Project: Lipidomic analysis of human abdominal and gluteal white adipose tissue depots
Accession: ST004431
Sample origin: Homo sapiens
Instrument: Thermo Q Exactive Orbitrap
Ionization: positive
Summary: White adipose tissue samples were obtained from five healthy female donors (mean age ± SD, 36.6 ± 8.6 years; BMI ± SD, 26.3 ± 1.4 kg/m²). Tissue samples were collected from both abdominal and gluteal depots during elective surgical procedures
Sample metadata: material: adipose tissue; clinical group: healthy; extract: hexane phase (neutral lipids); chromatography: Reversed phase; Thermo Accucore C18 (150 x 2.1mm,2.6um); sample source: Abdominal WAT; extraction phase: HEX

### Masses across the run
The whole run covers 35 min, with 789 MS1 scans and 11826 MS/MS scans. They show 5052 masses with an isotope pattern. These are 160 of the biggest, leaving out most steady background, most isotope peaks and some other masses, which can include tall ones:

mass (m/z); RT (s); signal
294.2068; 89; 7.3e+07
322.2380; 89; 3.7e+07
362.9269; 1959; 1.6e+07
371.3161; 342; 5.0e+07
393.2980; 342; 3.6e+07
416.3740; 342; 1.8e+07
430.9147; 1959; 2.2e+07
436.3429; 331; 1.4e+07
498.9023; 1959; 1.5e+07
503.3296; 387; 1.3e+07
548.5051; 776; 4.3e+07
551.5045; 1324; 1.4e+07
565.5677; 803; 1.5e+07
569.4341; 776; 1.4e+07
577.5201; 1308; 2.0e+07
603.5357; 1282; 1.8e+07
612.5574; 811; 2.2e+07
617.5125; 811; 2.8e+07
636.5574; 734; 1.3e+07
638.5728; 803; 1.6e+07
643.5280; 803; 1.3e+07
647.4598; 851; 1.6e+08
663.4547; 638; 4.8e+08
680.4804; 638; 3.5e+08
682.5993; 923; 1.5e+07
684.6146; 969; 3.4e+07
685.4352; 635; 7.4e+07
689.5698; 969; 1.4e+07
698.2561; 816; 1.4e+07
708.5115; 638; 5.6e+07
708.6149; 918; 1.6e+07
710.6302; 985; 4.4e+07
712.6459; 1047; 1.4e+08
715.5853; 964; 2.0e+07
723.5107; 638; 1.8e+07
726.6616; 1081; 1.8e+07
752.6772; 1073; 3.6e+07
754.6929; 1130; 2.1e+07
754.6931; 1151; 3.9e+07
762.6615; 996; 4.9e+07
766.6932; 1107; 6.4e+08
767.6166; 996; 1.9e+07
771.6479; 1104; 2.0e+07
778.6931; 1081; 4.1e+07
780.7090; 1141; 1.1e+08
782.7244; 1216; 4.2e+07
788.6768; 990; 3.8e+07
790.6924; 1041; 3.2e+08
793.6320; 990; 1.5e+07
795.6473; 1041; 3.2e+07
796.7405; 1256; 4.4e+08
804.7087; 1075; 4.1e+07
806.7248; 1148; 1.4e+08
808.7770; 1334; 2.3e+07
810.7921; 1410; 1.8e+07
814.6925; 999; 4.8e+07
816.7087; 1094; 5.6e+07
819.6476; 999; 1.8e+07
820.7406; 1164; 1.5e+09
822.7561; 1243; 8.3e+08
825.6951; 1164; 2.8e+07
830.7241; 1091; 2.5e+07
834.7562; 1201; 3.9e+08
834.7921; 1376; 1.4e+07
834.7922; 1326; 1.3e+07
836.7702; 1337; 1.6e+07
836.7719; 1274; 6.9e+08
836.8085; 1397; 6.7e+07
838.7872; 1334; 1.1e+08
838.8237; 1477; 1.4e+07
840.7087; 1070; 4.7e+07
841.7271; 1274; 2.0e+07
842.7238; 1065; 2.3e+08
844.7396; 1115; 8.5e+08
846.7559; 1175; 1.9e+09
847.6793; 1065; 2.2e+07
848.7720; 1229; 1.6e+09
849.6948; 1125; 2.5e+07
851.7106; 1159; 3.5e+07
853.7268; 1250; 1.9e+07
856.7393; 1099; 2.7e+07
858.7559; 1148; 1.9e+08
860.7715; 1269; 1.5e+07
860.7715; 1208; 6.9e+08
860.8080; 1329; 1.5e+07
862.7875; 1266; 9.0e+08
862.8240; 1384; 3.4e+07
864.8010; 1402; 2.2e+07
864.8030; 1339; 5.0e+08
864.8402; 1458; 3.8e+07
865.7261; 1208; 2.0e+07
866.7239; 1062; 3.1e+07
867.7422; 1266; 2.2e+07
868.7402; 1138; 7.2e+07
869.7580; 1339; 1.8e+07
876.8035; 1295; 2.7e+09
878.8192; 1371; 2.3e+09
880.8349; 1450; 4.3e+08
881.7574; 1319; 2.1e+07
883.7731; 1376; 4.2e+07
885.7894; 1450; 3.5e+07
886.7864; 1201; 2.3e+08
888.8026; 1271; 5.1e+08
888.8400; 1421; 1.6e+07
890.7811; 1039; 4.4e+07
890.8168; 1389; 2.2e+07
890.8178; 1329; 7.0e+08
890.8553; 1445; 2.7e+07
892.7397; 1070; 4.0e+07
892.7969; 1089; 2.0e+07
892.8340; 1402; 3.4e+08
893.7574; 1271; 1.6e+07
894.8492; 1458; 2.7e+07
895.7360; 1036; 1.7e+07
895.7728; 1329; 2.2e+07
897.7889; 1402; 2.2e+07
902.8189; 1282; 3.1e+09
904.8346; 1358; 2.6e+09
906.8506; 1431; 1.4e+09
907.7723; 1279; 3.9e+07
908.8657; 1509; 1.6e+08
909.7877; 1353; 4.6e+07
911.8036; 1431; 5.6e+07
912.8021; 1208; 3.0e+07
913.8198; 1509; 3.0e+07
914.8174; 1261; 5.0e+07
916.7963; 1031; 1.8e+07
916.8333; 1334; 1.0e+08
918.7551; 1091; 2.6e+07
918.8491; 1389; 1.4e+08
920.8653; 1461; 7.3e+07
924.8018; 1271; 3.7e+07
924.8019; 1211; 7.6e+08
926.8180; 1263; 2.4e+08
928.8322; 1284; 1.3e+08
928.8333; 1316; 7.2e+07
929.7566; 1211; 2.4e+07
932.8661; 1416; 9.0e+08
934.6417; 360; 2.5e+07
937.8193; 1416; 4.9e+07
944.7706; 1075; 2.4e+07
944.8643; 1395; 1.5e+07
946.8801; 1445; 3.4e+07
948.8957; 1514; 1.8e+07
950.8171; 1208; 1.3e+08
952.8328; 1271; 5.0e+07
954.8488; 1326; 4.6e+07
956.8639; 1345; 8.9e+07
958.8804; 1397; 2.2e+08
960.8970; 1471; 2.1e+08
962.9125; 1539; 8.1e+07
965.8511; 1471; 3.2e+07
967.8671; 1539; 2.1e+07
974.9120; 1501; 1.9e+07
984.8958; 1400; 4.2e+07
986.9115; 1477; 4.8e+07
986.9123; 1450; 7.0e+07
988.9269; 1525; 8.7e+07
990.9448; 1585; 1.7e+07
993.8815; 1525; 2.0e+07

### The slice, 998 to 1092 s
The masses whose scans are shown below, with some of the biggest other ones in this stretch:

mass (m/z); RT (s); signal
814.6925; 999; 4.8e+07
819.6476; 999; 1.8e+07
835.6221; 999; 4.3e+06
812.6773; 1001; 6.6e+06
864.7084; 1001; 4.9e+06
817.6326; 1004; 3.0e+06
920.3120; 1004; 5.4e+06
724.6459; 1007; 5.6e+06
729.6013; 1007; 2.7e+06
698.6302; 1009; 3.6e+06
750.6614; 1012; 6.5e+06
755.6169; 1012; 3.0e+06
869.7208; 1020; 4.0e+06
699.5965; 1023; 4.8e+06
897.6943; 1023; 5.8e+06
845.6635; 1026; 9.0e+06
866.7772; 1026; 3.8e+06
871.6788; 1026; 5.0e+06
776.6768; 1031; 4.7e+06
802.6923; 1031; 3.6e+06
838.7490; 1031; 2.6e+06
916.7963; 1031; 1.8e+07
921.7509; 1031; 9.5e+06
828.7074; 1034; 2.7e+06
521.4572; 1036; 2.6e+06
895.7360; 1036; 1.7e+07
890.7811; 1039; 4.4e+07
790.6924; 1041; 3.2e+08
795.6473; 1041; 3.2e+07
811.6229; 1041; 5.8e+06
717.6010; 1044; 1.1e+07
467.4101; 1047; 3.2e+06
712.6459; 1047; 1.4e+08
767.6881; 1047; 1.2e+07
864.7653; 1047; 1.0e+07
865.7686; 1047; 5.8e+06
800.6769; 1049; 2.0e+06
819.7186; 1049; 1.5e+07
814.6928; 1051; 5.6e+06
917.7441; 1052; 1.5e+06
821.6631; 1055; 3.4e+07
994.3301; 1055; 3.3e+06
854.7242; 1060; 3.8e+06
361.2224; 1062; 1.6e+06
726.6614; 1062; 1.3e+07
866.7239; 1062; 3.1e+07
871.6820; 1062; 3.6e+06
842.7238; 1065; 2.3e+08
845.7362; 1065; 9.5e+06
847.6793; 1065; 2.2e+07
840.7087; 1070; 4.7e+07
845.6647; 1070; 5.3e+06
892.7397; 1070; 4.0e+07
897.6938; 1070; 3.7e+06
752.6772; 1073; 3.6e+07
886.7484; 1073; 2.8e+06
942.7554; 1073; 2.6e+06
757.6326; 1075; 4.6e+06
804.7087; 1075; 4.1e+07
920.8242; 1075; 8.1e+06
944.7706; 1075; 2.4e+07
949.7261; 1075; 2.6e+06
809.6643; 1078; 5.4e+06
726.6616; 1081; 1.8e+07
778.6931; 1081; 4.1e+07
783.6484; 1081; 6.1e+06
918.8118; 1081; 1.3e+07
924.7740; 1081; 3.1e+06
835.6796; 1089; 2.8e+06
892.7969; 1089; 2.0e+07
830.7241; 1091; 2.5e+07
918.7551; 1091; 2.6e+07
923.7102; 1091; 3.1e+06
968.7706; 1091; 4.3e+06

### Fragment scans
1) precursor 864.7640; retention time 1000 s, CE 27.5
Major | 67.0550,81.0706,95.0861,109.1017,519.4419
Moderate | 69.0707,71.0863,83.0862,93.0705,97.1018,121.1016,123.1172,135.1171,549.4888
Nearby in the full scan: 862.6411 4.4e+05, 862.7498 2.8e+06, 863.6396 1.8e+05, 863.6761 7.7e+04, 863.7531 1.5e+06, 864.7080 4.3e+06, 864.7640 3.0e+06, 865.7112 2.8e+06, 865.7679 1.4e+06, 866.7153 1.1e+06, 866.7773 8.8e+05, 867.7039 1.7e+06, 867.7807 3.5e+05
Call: C53H102NO7+; most likely C53H98O7 as [M+NH4]+. No structure assigned. A better scan would help confirm this. The spectrum may be mixed.
Annotated peaks: m/z 67.0550 C5H7+ | m/z 69.0707 C5H9+ | m/z 71.0863 C5H11+ | m/z 81.0706 C6H9+ | m/z 83.0862 C6H11+ | m/z 93.0705 C7H9+ | m/z 95.0861 C7H11+ | m/z 97.1018 C7H13+ | m/z 109.1017 C8H13+ | m/z 519.4419 C33H59O4+ | m/z 549.4888 C35H65O4+

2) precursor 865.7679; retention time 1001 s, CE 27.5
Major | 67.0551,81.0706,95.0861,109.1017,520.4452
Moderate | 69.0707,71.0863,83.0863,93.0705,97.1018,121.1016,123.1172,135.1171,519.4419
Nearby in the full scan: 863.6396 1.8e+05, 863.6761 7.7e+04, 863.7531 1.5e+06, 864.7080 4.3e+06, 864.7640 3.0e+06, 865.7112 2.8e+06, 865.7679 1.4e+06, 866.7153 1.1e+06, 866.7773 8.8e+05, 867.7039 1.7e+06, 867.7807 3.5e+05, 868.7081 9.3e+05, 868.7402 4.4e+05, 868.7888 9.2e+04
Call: Best ion formula, uncertain: C53H102NO7+. The spectrum may be mixed.

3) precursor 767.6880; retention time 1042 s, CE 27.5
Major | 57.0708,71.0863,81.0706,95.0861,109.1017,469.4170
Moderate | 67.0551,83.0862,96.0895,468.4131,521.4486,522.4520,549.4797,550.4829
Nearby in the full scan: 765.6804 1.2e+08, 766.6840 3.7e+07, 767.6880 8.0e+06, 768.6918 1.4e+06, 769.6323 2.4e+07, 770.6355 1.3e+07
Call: Ion formula C46H91N2O6+; adduct and structure open. Another ion of the same compound would help confirm this.
Annotated peaks: m/z 57.0708 C4H9+ | m/z 67.0551 C5H7+ | m/z 71.0863 C5H11+ | m/z 81.0706 C6H9+ | m/z 83.0862 C6H11+ | m/z 95.0861 C7H11+ | m/z 109.1017 C8H13+ | m/z 549.4797 C34H63NO4+•

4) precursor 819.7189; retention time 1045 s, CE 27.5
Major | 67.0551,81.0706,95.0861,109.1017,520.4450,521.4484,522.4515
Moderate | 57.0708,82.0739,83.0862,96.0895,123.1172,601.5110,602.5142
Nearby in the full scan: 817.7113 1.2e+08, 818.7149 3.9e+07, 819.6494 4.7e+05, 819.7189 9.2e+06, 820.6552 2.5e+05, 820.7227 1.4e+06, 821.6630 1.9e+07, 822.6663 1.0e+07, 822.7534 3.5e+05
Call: Ion formula C50H95N2O6+; adduct and structure open. Another ion of the same compound would help confirm this.
Annotated peaks: m/z 57.0708 C4H9+ | m/z 67.0551 C5H7+ | m/z 81.0706 C6H9+ | m/z 83.0862 C6H11+ | m/z 95.0861 C7H11+ | m/z 109.1017 C8H13+ | m/z 521.4484 C32H59NO4+• | m/z 601.5110 C38H67NO4+•

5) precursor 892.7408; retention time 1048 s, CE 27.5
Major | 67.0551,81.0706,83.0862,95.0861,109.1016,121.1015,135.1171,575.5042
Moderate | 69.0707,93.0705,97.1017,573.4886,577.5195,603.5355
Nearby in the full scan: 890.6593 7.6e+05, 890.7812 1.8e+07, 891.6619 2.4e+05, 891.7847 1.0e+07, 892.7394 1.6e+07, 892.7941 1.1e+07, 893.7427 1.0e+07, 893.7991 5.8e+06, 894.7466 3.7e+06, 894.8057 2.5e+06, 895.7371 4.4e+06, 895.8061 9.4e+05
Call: C57H98NO6+; most likely C57H94O6 as [M+NH4]+. No structure assigned.
Annotated peaks: m/z 67.0551 C5H7+ | m/z 69.0707 C5H9+ | m/z 81.0706 C6H9+ | m/z 83.0862 C6H11+ | m/z 93.0705 C7H9+ | m/z 95.0861 C7H11+ | m/z 97.1017 C7H13+ | m/z 109.1016 C8H13+ | m/z 573.4886 C37H65O4+ | m/z 575.5042 C37H67O4+ | m/z 603.5355 C39H71O4+

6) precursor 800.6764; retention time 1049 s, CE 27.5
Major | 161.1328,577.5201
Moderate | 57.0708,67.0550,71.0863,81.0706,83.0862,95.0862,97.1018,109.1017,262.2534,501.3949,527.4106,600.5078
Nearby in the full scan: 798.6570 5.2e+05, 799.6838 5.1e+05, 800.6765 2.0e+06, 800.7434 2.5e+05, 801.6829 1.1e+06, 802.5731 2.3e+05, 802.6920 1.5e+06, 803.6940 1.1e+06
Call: Ion formula C50H90NO6+; adduct and structure open.
Annotated peaks: m/z 57.0708 C4H9+ | m/z 67.0550 C5H7+ | m/z 71.0863 C5H11+ | m/z 81.0706 C6H9+ | m/z 83.0862 C6H11+ | m/z 95.0862 C7H11+ | m/z 97.1018 C7H13+ | m/z 109.1017 C8H13+ | m/z 161.1328 C12H17+ | m/z 262.2534 C18H32N+ | m/z 501.3949 C32H53O4+ | m/z 527.4106 C34H55O4+ | m/z 577.5201 C37H69O4+

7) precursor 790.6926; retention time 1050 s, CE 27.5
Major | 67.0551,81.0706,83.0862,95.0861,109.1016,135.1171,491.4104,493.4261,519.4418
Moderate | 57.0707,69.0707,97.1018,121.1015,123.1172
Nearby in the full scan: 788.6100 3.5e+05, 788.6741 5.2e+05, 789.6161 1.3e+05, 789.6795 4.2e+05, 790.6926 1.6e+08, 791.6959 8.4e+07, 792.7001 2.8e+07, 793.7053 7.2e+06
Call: [M+NH4]+ of TG 46:3, C49H88O6 (rule-based lipid annotation). Sum composition; the individual chains are not resolved.
Annotated peaks: m/z 57.0707 C4H9+ | m/z 67.0551 C5H7+ | m/z 69.0707 C5H9+ | m/z 81.0706 C6H9+ | m/z 83.0862 C6H11+ | m/z 95.0861 C7H11+ | m/z 97.1018 C7H13+ | m/z 109.1016 C8H13+ | m/z 491.4104 C31H55O4+ | m/z 493.4261 C31H57O4+ | m/z 519.4418 C33H59O4+

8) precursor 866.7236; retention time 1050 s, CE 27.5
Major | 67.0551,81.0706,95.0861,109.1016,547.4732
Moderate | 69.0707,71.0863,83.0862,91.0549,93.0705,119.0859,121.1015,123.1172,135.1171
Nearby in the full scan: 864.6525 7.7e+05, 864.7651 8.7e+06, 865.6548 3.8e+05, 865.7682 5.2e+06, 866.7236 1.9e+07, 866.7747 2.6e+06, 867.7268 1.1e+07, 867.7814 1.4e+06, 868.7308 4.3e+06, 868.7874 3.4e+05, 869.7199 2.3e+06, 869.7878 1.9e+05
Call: C55H96NO6+; most likely C55H92O6 as [M+NH4]+. No structure assigned. Likely class: Glycerolipids.
Annotated peaks: m/z 67.0551 C5H7+ | m/z 69.0707 C5H9+ | m/z 71.0863 C5H11+ | m/z 81.0706 C6H9+ | m/z 83.0862 C6H11+ | m/z 91.0549 C7H7+ | m/z 93.0705 C7H9+ | m/z 95.0861 C7H11+ | m/z 109.1016 C8H13+ | m/z 119.0859 C9H11+ | m/z 547.4732 C35H63O4+

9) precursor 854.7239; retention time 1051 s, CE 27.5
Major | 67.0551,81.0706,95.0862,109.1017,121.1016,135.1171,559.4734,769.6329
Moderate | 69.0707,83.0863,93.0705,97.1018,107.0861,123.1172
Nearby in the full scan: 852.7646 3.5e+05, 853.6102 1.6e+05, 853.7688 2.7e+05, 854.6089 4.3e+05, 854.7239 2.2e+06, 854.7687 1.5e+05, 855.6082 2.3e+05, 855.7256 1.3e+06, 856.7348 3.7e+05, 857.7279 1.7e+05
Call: Level 3: TG 51:6 | C54H92O6 | [M+NH4]+.
Annotated peaks: m/z 67.0551 C5H7+ | m/z 69.0707 C5H9+ | m/z 81.0706 C6H9+ | m/z 83.0863 C6H11+ | m/z 93.0705 C7H9+ | m/z 95.0862 C7H11+ | m/z 97.1018 C7H13+ | m/z 107.0861 C8H11+ | m/z 109.1017 C8H13+ | m/z 559.4734 C36H63O4+

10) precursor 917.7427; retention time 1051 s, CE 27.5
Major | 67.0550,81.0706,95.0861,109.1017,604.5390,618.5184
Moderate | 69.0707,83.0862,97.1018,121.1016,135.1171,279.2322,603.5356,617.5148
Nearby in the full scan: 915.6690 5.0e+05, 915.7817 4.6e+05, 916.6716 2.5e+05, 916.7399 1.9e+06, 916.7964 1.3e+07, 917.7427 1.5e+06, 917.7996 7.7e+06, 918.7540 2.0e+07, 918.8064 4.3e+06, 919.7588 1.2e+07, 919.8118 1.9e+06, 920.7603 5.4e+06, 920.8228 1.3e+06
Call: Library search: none. No formula scored well. Fragments with one fitting formula: 109.1017 C8H13+, 97.1018 C7H13+, 95.0861 C7H11+, 83.0862 C6H11+, 81.0706 C6H9+, 69.0707 C5H9+, 67.0550 C5H7+. The spectrum may be mixed.

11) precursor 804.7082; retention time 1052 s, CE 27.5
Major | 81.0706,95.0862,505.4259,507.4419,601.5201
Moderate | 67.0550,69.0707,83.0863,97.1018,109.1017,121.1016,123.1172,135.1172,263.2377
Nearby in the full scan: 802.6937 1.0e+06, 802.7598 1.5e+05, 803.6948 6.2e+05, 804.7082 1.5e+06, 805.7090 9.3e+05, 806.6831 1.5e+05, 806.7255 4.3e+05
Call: triacylglycerol; TG 47:3; C50H90O6; [M+NH4]+.
Annotated peaks: m/z 67.0550 C5H7+ | m/z 69.0707 C5H9+ | m/z 81.0706 C6H9+ | m/z 83.0863 C6H11+ | m/z 95.0862 C7H11+ | m/z 97.1018 C7H13+ | m/z 109.1017 C8H13+ | m/z 263.2377 C18H31O+ | m/z 505.4259 C32H57O4+ | m/z 507.4419 C32H59O4+ | m/z 601.5201 C39H69O4+

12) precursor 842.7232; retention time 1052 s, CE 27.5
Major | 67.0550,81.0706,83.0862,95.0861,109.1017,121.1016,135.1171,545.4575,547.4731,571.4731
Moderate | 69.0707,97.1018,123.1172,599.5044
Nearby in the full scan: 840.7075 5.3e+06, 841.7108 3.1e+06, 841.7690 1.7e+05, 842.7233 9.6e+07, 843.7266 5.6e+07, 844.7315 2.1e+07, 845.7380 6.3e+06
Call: Lipid: TG 50:5 (C53H92O6, [M+NH4]+). Sum composition; the individual chains are not resolved.
Annotated peaks: m/z 67.0550 C5H7+ | m/z 69.0707 C5H9+ | m/z 81.0706 C6H9+ | m/z 83.0862 C6H11+ | m/z 95.0861 C7H11+ | m/z 97.1018 C7H13+ | m/z 109.1017 C8H13+ | m/z 545.4575 C35H61O4+ | m/z 547.4731 C35H63O4+ | m/z 571.4731 C37H63O4+ | m/z 599.5044 C39H67O4+

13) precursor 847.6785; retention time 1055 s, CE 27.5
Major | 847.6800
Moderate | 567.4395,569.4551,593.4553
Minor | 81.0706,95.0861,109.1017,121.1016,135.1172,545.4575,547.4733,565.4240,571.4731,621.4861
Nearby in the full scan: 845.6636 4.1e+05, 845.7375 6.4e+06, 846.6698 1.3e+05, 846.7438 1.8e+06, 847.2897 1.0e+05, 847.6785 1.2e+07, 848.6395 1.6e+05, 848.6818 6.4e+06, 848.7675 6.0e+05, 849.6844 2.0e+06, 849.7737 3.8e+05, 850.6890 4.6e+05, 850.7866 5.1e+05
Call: Elutes with scan 12, and together they fit one molecule, C53H92O6, as [M+NH4]+ there and [M+Na]+ here. So this ion is probably C53H92NaO6+.
Annotated peaks: m/z 81.0706 C6H9+ | m/z 95.0861 C7H11+ | m/z 109.1017 C8H13+ | m/z 565.4240 C35H58NaO4+ | m/z 567.4395 C35H60NaO4+ | m/z 569.4551 C35H62NaO4+ | m/z 593.4553 C37H62NaO4+ | m/z 621.4861 C39H66NaO4+ | m/z 847.6800 C53H92NaO6+ precursor

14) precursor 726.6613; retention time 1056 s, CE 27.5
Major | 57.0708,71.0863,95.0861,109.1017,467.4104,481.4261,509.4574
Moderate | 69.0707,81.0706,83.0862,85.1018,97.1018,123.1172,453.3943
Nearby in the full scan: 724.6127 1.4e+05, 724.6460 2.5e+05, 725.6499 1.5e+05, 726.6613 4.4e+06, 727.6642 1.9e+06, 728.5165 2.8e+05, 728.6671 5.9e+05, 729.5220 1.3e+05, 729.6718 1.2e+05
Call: Level 3: TG 41:0 | C44H84O6 | [M+NH4]+. Sum composition; the individual chains are not resolved.
Annotated peaks: m/z 57.0708 C4H9+ | m/z 69.0707 C5H9+ | m/z 71.0863 C5H11+ | m/z 81.0706 C6H9+ | m/z 83.0862 C6H11+ | m/z 85.1018 C6H13+ | m/z 95.0861 C7H11+ | m/z 97.1018 C7H13+ | m/z 109.1017 C8H13+ | m/z 467.4104 C29H55O4+ | m/z 481.4261 C30H57O4+ | m/z 509.4574 C32H61O4+

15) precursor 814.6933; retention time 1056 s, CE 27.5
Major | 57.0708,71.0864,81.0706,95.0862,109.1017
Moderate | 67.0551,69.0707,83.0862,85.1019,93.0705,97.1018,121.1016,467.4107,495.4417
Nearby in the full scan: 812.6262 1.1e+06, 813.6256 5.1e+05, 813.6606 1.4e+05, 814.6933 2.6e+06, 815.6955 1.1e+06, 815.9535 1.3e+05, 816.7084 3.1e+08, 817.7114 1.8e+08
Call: C51H92NO6+; most likely C51H88O6 as [M+NH4]+. No structure assigned.
Annotated peaks: m/z 57.0708 C4H9+ | m/z 67.0551 C5H7+ | m/z 69.0707 C5H9+ | m/z 71.0864 C5H11+ | m/z 81.0706 C6H9+ | m/z 83.0862 C6H11+ | m/z 85.1019 C6H13+ | m/z 93.0705 C7H9+ | m/z 95.0862 C7H11+ | m/z 97.1018 C7H13+ | m/z 109.1017 C8H13+ | m/z 467.4107 C29H55O4+ | m/z 495.4417 C31H59O4+

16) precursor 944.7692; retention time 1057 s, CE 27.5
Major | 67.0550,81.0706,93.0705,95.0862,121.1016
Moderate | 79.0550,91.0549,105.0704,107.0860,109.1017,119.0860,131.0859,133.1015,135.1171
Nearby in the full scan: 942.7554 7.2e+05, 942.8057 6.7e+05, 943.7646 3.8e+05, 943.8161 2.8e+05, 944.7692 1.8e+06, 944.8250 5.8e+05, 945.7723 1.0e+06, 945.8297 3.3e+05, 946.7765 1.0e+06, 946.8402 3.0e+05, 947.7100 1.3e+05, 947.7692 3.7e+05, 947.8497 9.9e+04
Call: Lipid: TG 58:10 (C61H98O6, [M+NH4]+). Only the total of carbons and double bonds is known.
Annotated peaks: m/z 67.0550 C5H7+ | m/z 79.0550 C6H7+ | m/z 81.0706 C6H9+ | m/z 91.0549 C7H7+ | m/z 93.0705 C7H9+ | m/z 95.0862 C7H11+ | m/z 105.0704 C8H9+ | m/z 107.0860 C8H11+ | m/z 109.1017 C8H13+ | m/z 119.0860 C9H11+ | m/z 131.0859 C10H11+ | m/z 133.1015 C10H13+

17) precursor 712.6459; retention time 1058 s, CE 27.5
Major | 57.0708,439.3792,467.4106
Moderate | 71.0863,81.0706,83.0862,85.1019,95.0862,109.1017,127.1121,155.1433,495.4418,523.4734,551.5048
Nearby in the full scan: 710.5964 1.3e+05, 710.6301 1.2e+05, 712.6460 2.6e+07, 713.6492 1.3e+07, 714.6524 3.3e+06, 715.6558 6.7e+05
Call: [M+NH4]+ of TG 40:0, C43H82O6 (rule-based lipid annotation). Sum composition; the individual chains are not resolved.
Annotated peaks: m/z 57.0708 C4H9+ | m/z 71.0863 C5H11+ | m/z 81.0706 C6H9+ | m/z 83.0862 C6H11+ | m/z 85.1019 C6H13+ | m/z 95.0862 C7H11+ | m/z 109.1017 C8H13+ | m/z 127.1121 C8H15O+ | m/z 155.1433 C10H19O+ | m/z 439.3792 C27H51O4+ | m/z 467.4106 C29H55O4+ | m/z 495.4418 C31H59O4+ | m/z 523.4734 C33H63O4+ loss of C10H23NO2 | m/z 551.5048 C35H67O4+ loss of C8H19NO2

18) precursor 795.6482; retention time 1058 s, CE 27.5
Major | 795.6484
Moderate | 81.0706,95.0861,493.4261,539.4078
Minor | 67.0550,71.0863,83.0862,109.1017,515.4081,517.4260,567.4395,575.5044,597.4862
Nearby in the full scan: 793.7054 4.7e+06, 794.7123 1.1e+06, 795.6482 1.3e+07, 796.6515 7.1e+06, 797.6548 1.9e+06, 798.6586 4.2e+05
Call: Comes out with scan 7, and the two masses fit one molecule, C49H88O6, as [M+NH4]+ there and [M+Na]+ here. The ion is then C49H88NaO6+.
Annotated peaks: m/z 67.0550 C5H7+ | m/z 71.0863 C5H11+ | m/z 81.0706 C6H9+ | m/z 83.0862 C6H11+ | m/z 95.0861 C7H11+ | m/z 109.1017 C8H13+ | m/z 515.4081 C31H56NaO4+ | m/z 539.4078 C33H56NaO4+ | m/z 567.4395 C35H60NaO4+ | m/z 597.4862 C37H66NaO4+ loss of C12H22O2 | m/z 795.6484 C49H88NaO6+ precursor

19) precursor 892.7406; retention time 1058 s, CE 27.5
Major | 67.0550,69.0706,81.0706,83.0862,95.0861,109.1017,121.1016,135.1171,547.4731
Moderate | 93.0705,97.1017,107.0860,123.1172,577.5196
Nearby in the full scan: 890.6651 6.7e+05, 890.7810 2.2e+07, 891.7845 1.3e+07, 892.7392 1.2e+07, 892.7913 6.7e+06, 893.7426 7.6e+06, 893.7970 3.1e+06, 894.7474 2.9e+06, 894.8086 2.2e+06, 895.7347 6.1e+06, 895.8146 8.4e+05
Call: Level 3: TG 54:8 | C57H94O6 | [M+NH4]+.
Annotated peaks: m/z 67.0550 C5H7+ | m/z 69.0706 C5H9+ | m/z 81.0706 C6H9+ | m/z 83.0862 C6H11+ | m/z 93.0705 C7H9+ | m/z 95.0861 C7H11+ | m/z 97.1017 C7H13+ | m/z 107.0860 C8H11+ | m/z 109.1017 C8H13+ | m/z 547.4731 C35H63O4+

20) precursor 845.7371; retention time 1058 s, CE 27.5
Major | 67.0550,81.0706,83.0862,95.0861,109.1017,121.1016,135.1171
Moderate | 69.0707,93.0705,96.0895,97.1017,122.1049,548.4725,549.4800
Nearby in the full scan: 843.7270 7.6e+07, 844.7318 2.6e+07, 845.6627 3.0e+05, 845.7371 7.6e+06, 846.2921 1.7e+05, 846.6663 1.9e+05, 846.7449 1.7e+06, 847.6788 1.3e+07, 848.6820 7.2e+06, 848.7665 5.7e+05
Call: Ion formula C52H97N2O6+; adduct and structure open. Another ion of the same compound would help confirm this.
Annotated peaks: m/z 67.0550 C5H7+ | m/z 69.0707 C5H9+ | m/z 81.0706 C6H9+ | m/z 83.0862 C6H11+ | m/z 93.0705 C7H9+ | m/z 95.0861 C7H11+ | m/z 97.1017 C7H13+ | m/z 109.1017 C8H13+

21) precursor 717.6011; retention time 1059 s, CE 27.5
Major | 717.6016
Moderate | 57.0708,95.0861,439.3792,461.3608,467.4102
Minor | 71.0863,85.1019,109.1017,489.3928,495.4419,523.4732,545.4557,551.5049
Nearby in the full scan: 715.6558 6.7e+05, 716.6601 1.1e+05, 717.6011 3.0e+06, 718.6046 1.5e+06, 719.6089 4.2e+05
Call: Elutes with scan 17, and the two masses fit one molecule, C43H82O6, as [M+NH4]+ there and [M+Na]+ here. So this ion is probably C43H82NaO6+.
Annotated peaks: m/z 57.0708 C4H9+ | m/z 71.0863 C5H11+ | m/z 85.1019 C6H13+ | m/z 95.0861 C7H11+ | m/z 109.1017 C8H13+ | m/z 461.3608 C27H50NaO4+ | m/z 489.3928 C29H54NaO4+ | m/z 545.4557 C33H62NaO4+ loss of C10H20O2 | m/z 717.6016 C43H82NaO6+ precursor

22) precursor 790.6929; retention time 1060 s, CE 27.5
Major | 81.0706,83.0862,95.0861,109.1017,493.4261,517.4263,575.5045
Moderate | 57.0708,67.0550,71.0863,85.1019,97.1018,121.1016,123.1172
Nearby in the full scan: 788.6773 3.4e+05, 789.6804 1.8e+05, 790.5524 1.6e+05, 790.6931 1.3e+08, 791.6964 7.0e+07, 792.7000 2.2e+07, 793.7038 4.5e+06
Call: Level 3: TG 46:3 | C49H88O6 | [M+NH4]+.
Annotated peaks: m/z 57.0708 C4H9+ | m/z 67.0550 C5H7+ | m/z 71.0863 C5H11+ | m/z 81.0706 C6H9+ | m/z 83.0862 C6H11+ | m/z 85.1019 C6H13+ | m/z 95.0861 C7H11+ | m/z 97.1018 C7H13+ | m/z 109.1017 C8H13+ | m/z 493.4261 C31H57O4+ | m/z 517.4263 C33H57O4+ | m/z 575.5045 C37H67O4+

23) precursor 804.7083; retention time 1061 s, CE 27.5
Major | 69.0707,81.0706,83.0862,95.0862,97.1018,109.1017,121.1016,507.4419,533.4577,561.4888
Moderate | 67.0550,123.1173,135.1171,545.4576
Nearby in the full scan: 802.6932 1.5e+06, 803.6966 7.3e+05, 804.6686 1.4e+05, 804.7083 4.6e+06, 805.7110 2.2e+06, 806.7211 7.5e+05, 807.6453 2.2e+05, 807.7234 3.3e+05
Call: Lipid: TG 47:3 (C50H90O6, [M+NH4]+). Sum composition; the individual chains are not resolved.
Annotated peaks: m/z 67.0550 C5H7+ | m/z 69.0707 C5H9+ | m/z 81.0706 C6H9+ | m/z 83.0862 C6H11+ | m/z 95.0862 C7H11+ | m/z 97.1018 C7H13+ | m/z 109.1017 C8H13+ | m/z 507.4419 C32H59O4+ | m/z 533.4577 C34H61O4+ | m/z 545.4576 C35H61O4+ | m/z 561.4888 C36H65O4+

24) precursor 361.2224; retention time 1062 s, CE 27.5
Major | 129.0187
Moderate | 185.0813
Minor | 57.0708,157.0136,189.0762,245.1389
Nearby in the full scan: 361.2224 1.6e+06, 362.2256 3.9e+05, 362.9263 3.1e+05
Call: [M+H]+, C18H32O7, CCCCOC(=O)C(O)(CC(=O)OCCCC)CC(=O)OCCCC, Tributyl citrate [level 2].
Annotated peaks: m/z 57.0708 C4H9+ (piece *CCCC) | m/z 129.0187 C5H5O4+ | m/z 157.0136 C6H5O5+ | m/z 185.0813 C9H13O4+ loss of C9H20O3

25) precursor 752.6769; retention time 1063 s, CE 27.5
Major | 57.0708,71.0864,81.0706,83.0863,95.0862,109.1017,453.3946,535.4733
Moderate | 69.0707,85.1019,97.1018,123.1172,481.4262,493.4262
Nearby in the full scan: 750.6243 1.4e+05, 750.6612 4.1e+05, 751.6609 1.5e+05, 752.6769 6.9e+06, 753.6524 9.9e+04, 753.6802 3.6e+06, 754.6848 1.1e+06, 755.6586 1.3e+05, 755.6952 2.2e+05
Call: triacylglycerol; TG 43:1; C46H86O6; [M+NH4]+. Only the total of carbons and double bonds is known.
Annotated peaks: m/z 57.0708 C4H9+ | m/z 69.0707 C5H9+ | m/z 71.0864 C5H11+ | m/z 81.0706 C6H9+ | m/z 83.0863 C6H11+ | m/z 85.1019 C6H13+ | m/z 95.0862 C7H11+ | m/z 97.1018 C7H13+ | m/z 109.1017 C8H13+ | m/z 453.3946 C28H53O4+ | m/z 481.4262 C30H57O4+ | m/z 493.4262 C31H57O4+ | m/z 535.4733 C34H63O4+

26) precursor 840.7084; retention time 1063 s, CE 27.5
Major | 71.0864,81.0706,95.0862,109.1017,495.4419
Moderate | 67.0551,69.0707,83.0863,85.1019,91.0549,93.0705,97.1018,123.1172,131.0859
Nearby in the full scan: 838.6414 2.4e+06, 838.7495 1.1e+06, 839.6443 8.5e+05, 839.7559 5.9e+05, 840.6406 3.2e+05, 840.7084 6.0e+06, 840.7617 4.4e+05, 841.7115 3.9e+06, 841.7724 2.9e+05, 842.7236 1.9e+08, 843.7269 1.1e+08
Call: Lipid: TG 50:6 (C53H90O6, [M+NH4]+). Only the total of carbons and double bonds is known.
Annotated peaks: m/z 67.0551 C5H7+ | m/z 69.0707 C5H9+ | m/z 71.0864 C5H11+ | m/z 81.0706 C6H9+ | m/z 83.0863 C6H11+ | m/z 85.1019 C6H13+ | m/z 91.0549 C7H7+ | m/z 93.0705 C7H9+ | m/z 95.0862 C7H11+ | m/z 97.1018 C7H13+ | m/z 109.1017 C8H13+ | m/z 131.0859 C10H11+ | m/z 495.4419 C31H59O4+

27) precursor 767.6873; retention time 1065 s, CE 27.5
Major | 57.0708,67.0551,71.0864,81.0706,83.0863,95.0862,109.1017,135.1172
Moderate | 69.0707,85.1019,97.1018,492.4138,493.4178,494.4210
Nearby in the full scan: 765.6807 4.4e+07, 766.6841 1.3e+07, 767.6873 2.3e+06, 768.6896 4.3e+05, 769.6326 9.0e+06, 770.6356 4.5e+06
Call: Ion formula C46H91N2O6+; adduct and structure open. Another ion of the same compound would help confirm this.
Annotated peaks: m/z 57.0708 C4H9+ | m/z 67.0551 C5H7+ | m/z 69.0707 C5H9+ | m/z 71.0864 C5H11+ | m/z 81.0706 C6H9+ | m/z 83.0863 C6H11+ | m/z 85.1019 C6H13+ | m/z 95.0862 C7H11+ | m/z 97.1018 C7H13+ | m/z 109.1017 C8H13+ | m/z 494.4210 C30H56NO4+

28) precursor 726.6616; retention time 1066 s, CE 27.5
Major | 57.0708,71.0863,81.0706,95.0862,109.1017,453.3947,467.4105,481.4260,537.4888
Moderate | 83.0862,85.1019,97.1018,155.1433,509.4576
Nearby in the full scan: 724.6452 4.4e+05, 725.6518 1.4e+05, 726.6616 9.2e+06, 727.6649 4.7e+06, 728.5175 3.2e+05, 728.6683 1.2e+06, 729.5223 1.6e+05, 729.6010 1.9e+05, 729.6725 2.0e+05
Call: Level 3: TG 41:0 | C44H84O6 | [M+NH4]+. Only the total of carbons and double bonds is known.
Annotated peaks: m/z 57.0708 C4H9+ | m/z 71.0863 C5H11+ | m/z 81.0706 C6H9+ | m/z 83.0862 C6H11+ | m/z 85.1019 C6H13+ | m/z 95.0862 C7H11+ | m/z 97.1018 C7H13+ | m/z 109.1017 C8H13+ | m/z 155.1433 C10H19O+ | m/z 453.3947 C28H53O4+ | m/z 467.4105 C29H55O4+ | m/z 481.4260 C30H57O4+ | m/z 509.4576 C32H61O4+ | m/z 537.4888 C34H65O4+ loss of C10H23NO2

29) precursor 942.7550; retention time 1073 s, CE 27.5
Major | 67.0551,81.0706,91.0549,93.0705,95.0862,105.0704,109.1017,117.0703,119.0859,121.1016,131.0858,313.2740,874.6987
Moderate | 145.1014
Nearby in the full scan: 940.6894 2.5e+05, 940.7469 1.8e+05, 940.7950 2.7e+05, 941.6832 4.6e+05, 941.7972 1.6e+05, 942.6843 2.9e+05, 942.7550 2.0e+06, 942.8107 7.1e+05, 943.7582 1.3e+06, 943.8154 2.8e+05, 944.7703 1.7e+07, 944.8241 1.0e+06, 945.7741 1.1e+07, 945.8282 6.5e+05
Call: Ion formula C61H100NO6+; adduct and structure open.
Annotated peaks: m/z 67.0551 C5H7+ | m/z 81.0706 C6H9+ | m/z 91.0549 C7H7+ | m/z 93.0705 C7H9+ | m/z 95.0862 C7H11+ | m/z 105.0704 C8H9+ | m/z 109.1017 C8H13+ | m/z 117.0703 C9H9+ | m/z 119.0859 C9H11+ | m/z 131.0858 C10H11+ | m/z 145.1014 C11H13+ | m/z 874.6987 C56H92NO6+ loss of C5H8

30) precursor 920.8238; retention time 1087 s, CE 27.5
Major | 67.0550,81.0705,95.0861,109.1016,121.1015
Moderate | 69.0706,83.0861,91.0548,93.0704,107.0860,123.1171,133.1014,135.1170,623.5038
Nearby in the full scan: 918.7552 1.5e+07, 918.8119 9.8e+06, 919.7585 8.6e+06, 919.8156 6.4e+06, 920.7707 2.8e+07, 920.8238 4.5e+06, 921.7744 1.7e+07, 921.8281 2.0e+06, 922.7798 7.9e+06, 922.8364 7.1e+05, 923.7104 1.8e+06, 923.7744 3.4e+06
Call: Best ion formula, uncertain: C57H108NO7+. The spectrum may be mixed.

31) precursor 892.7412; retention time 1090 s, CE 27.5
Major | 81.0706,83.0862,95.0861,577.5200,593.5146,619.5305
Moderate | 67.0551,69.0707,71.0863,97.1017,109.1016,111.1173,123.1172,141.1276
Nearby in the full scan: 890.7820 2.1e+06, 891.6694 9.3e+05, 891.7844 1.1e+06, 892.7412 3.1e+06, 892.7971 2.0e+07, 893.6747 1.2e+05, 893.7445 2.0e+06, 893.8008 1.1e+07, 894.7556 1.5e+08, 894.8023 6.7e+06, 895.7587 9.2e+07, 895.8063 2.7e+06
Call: Best ion formula, uncertain: C57H98NO6+.
Annotated peaks: m/z 67.0551 C5H7+ | m/z 69.0707 C5H9+ | m/z 71.0863 C5H11+ | m/z 81.0706 C6H9+ | m/z 83.0862 C6H11+ | m/z 95.0861 C7H11+ | m/z 97.1017 C7H13+ | m/z 109.1016 C8H13+ | m/z 111.1173 C8H15+ | m/z 141.1276 C9H17O+ | m/z 577.5200 C37H69O4+ | m/z 619.5305 C39H71O5+

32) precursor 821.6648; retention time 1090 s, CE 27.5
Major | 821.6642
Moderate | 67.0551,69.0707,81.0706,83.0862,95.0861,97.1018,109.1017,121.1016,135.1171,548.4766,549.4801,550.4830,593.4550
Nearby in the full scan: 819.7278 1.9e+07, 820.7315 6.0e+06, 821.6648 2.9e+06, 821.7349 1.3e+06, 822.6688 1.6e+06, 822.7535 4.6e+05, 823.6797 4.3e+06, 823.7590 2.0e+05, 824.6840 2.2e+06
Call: Best ion formula, uncertain: C51H90NaO6+. A better scan would help confirm this.
Annotated peaks: m/z 67.0551 C5H7+ | m/z 69.0707 C5H9+ | m/z 81.0706 C6H9+ | m/z 83.0862 C6H11+ | m/z 95.0861 C7H11+ | m/z 97.1018 C7H13+ | m/z 109.1017 C8H13+ | m/z 593.4550 C37H62NaO4+ | m/z 821.6642 C51H90NaO6+ precursor

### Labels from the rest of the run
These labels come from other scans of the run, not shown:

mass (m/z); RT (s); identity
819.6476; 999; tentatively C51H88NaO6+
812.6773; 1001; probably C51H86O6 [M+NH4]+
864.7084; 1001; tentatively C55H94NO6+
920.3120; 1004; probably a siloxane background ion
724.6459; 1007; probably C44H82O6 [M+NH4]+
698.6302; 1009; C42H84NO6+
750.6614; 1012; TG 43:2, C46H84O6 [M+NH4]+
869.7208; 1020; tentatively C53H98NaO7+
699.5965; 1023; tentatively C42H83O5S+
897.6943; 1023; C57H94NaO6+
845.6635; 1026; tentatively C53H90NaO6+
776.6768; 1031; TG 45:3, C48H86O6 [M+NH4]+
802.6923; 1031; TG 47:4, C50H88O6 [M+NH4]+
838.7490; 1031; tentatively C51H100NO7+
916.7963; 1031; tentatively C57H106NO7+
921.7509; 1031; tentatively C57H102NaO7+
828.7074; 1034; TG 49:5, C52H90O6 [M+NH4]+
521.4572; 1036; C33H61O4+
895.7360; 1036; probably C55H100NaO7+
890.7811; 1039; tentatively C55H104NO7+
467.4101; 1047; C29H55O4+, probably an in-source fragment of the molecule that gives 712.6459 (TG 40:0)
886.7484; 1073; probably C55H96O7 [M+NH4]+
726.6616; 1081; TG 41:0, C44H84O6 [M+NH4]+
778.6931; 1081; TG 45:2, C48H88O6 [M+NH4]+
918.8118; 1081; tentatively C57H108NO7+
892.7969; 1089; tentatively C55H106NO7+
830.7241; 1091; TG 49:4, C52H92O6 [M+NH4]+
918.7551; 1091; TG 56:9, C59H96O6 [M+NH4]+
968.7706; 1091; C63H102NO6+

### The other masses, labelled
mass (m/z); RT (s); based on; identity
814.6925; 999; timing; probably [M+NH4]+ of the molecule that gives 819.6476 (tentatively C51H88O6)
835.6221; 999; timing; probably [M+K]+ of the molecule that gives 819.6476 (tentatively C51H88O6)
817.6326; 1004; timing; probably [M+Na]+ of the molecule that gives 812.6773 (C51H86O6)
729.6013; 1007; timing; probably [M+Na]+ of the molecule that gives 724.6459 (C44H82O6)
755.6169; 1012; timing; probably [M+Na]+ of the molecule that gives 750.6614 (TG 43:2)
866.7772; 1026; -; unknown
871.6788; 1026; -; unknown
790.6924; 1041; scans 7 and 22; TG 46:3, C49H88O6 [M+NH4]+
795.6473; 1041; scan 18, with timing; probably [M+Na]+ of the molecule that gives 790.6924 (TG 46:3)
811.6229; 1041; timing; probably [M+K]+ of the molecule that gives 790.6924 (TG 46:3)
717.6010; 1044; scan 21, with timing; probably [M+Na]+ of the molecule that gives 712.6459 (TG 40:0)
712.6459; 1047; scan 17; TG 40:0, C43H82O6 [M+NH4]+
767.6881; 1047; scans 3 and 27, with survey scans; probably an isotope peak of 764.6771, and not the ion that its scan alone suggests
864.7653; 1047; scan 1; probably C53H98O7 [M+NH4]+ (the spectrum may be mixed)
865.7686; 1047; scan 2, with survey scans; probably an isotope peak of 864.7653
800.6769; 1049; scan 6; C50H90NO6+
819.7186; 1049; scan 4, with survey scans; probably an isotope peak of 816.7083, and not the ion that its scan alone suggests
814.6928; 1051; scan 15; probably C51H88O6 [M+NH4]+
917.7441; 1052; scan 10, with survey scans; probably an isotope peak of 916.7403
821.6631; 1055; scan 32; tentatively C51H90NaO6+
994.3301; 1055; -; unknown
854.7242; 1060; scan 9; TG 51:6, C54H92O6 [M+NH4]+
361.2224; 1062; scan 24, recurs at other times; putatively Tributyl citrate, C18H32O7 [M+H]+, usually a lab contaminant (perhaps background, or a peak's tail)
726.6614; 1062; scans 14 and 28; TG 41:0, C44H84O6 [M+NH4]+
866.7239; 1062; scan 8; probably C55H92O6 [M+NH4]+
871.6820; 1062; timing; probably [M+Na]+ of the molecule that gives 866.7239 (C55H92O6)
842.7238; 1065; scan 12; TG 50:5, C53H92O6 [M+NH4]+
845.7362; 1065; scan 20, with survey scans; probably an isotope peak of 842.7238, and not the ion that its scan alone suggests
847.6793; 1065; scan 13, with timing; probably [M+Na]+ of the molecule that gives 842.7238 (TG 50:5)
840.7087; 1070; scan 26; TG 50:6, C53H90O6 [M+NH4]+
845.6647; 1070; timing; probably [M+Na]+ of the molecule that gives 840.7087 (TG 50:6)
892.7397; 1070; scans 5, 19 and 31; TG 54:8, C57H94O6 [M+NH4]+
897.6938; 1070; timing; probably [M+Na]+ of the molecule that gives 892.7397 (TG 54:8)
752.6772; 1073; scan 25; TG 43:1, C46H86O6 [M+NH4]+
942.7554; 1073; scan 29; C61H100NO6+
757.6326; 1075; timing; probably [M+Na]+ of the molecule that gives 752.6772 (TG 43:1)
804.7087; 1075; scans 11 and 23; TG 47:3, C50H90O6 [M+NH4]+
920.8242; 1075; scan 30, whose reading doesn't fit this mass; unknown
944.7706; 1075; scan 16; TG 58:10, C61H98O6 [M+NH4]+
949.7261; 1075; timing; probably [M+Na]+ of the molecule that gives 944.7706 (TG 58:10)
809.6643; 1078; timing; probably [M+Na]+ of the molecule that gives 804.7087 (TG 47:3)
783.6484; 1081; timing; probably [M+Na]+ of the molecule that gives 778.6931 (TG 45:2)
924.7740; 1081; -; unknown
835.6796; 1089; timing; probably [M+Na]+ of the molecule that gives 830.7241 (TG 49:4)
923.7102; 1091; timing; probably [M+Na]+ of the molecule that gives 918.7551 (TG 56:9)

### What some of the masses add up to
- At 999 s, 3 masses probably come from one molecule, C51H88O6: 819.6476 [M+Na]+, 814.6925 [M+NH4]+ and 835.6221 [M+K]+.
- At 1001 s, 2 masses probably come from one molecule, C51H86O6: 812.6773 [M+NH4]+ and 817.6326 [M+Na]+.
- At 1007 s, 2 masses probably come from one molecule, C44H82O6: 724.6459 [M+NH4]+ and 729.6013 [M+Na]+.
- At 1012 s, 2 masses probably come from one molecule, TG 43:2 (C46H84O6): 750.6614 [M+NH4]+ and 755.6169 [M+Na]+.
- At 1041 s, 3 masses probably come from one molecule, TG 46:3 (C49H88O6): 790.6924 [M+NH4]+, 795.6473 [M+Na]+ and 811.6229 [M+K]+.
- At 1047 s, 3 masses probably come from one molecule, TG 40:0 (C43H82O6): 712.6459 [M+NH4]+, 717.6010 [M+Na]+ and 467.4101 fragment.
- At 1062 s, 2 masses probably come from one molecule, C55H92O6: 866.7239 [M+NH4]+ and 871.6820 [M+Na]+.
- At 1065 s, 2 masses probably come from one molecule, TG 50:5 (C53H92O6): 842.7238 [M+NH4]+ and 847.6793 [M+Na]+.
- At 1070 s, 2 masses probably come from one molecule, TG 50:6 (C53H90O6): 840.7087 [M+NH4]+ and 845.6647 [M+Na]+.
- At 1070 s, 2 masses probably come from one molecule, TG 54:8 (C57H94O6): 892.7397 [M+NH4]+ and 897.6938 [M+Na]+.
- At 1073 s, 2 masses probably come from one molecule, TG 43:1 (C46H86O6): 752.6772 [M+NH4]+ and 757.6326 [M+Na]+.
- At 1075 s, 2 masses probably come from one molecule, TG 47:3 (C50H90O6): 804.7087 [M+NH4]+ and 809.6643 [M+Na]+.
- At 1075 s, 2 masses probably come from one molecule, TG 58:10 (C61H98O6): 944.7706 [M+NH4]+ and 949.7261 [M+Na]+.
- At 1081 s, 2 masses probably come from one molecule, TG 45:2 (C48H88O6): 778.6931 [M+NH4]+ and 783.6484 [M+Na]+.
- At 1091 s, 2 masses probably come from one molecule, TG 56:9 (C59H96O6): 918.7551 [M+NH4]+ and 923.7102 [M+Na]+.
- At 1091 s, 2 masses probably come from one molecule, TG 49:4 (C52H92O6): 830.7241 [M+NH4]+ and 835.6796 [M+Na]+.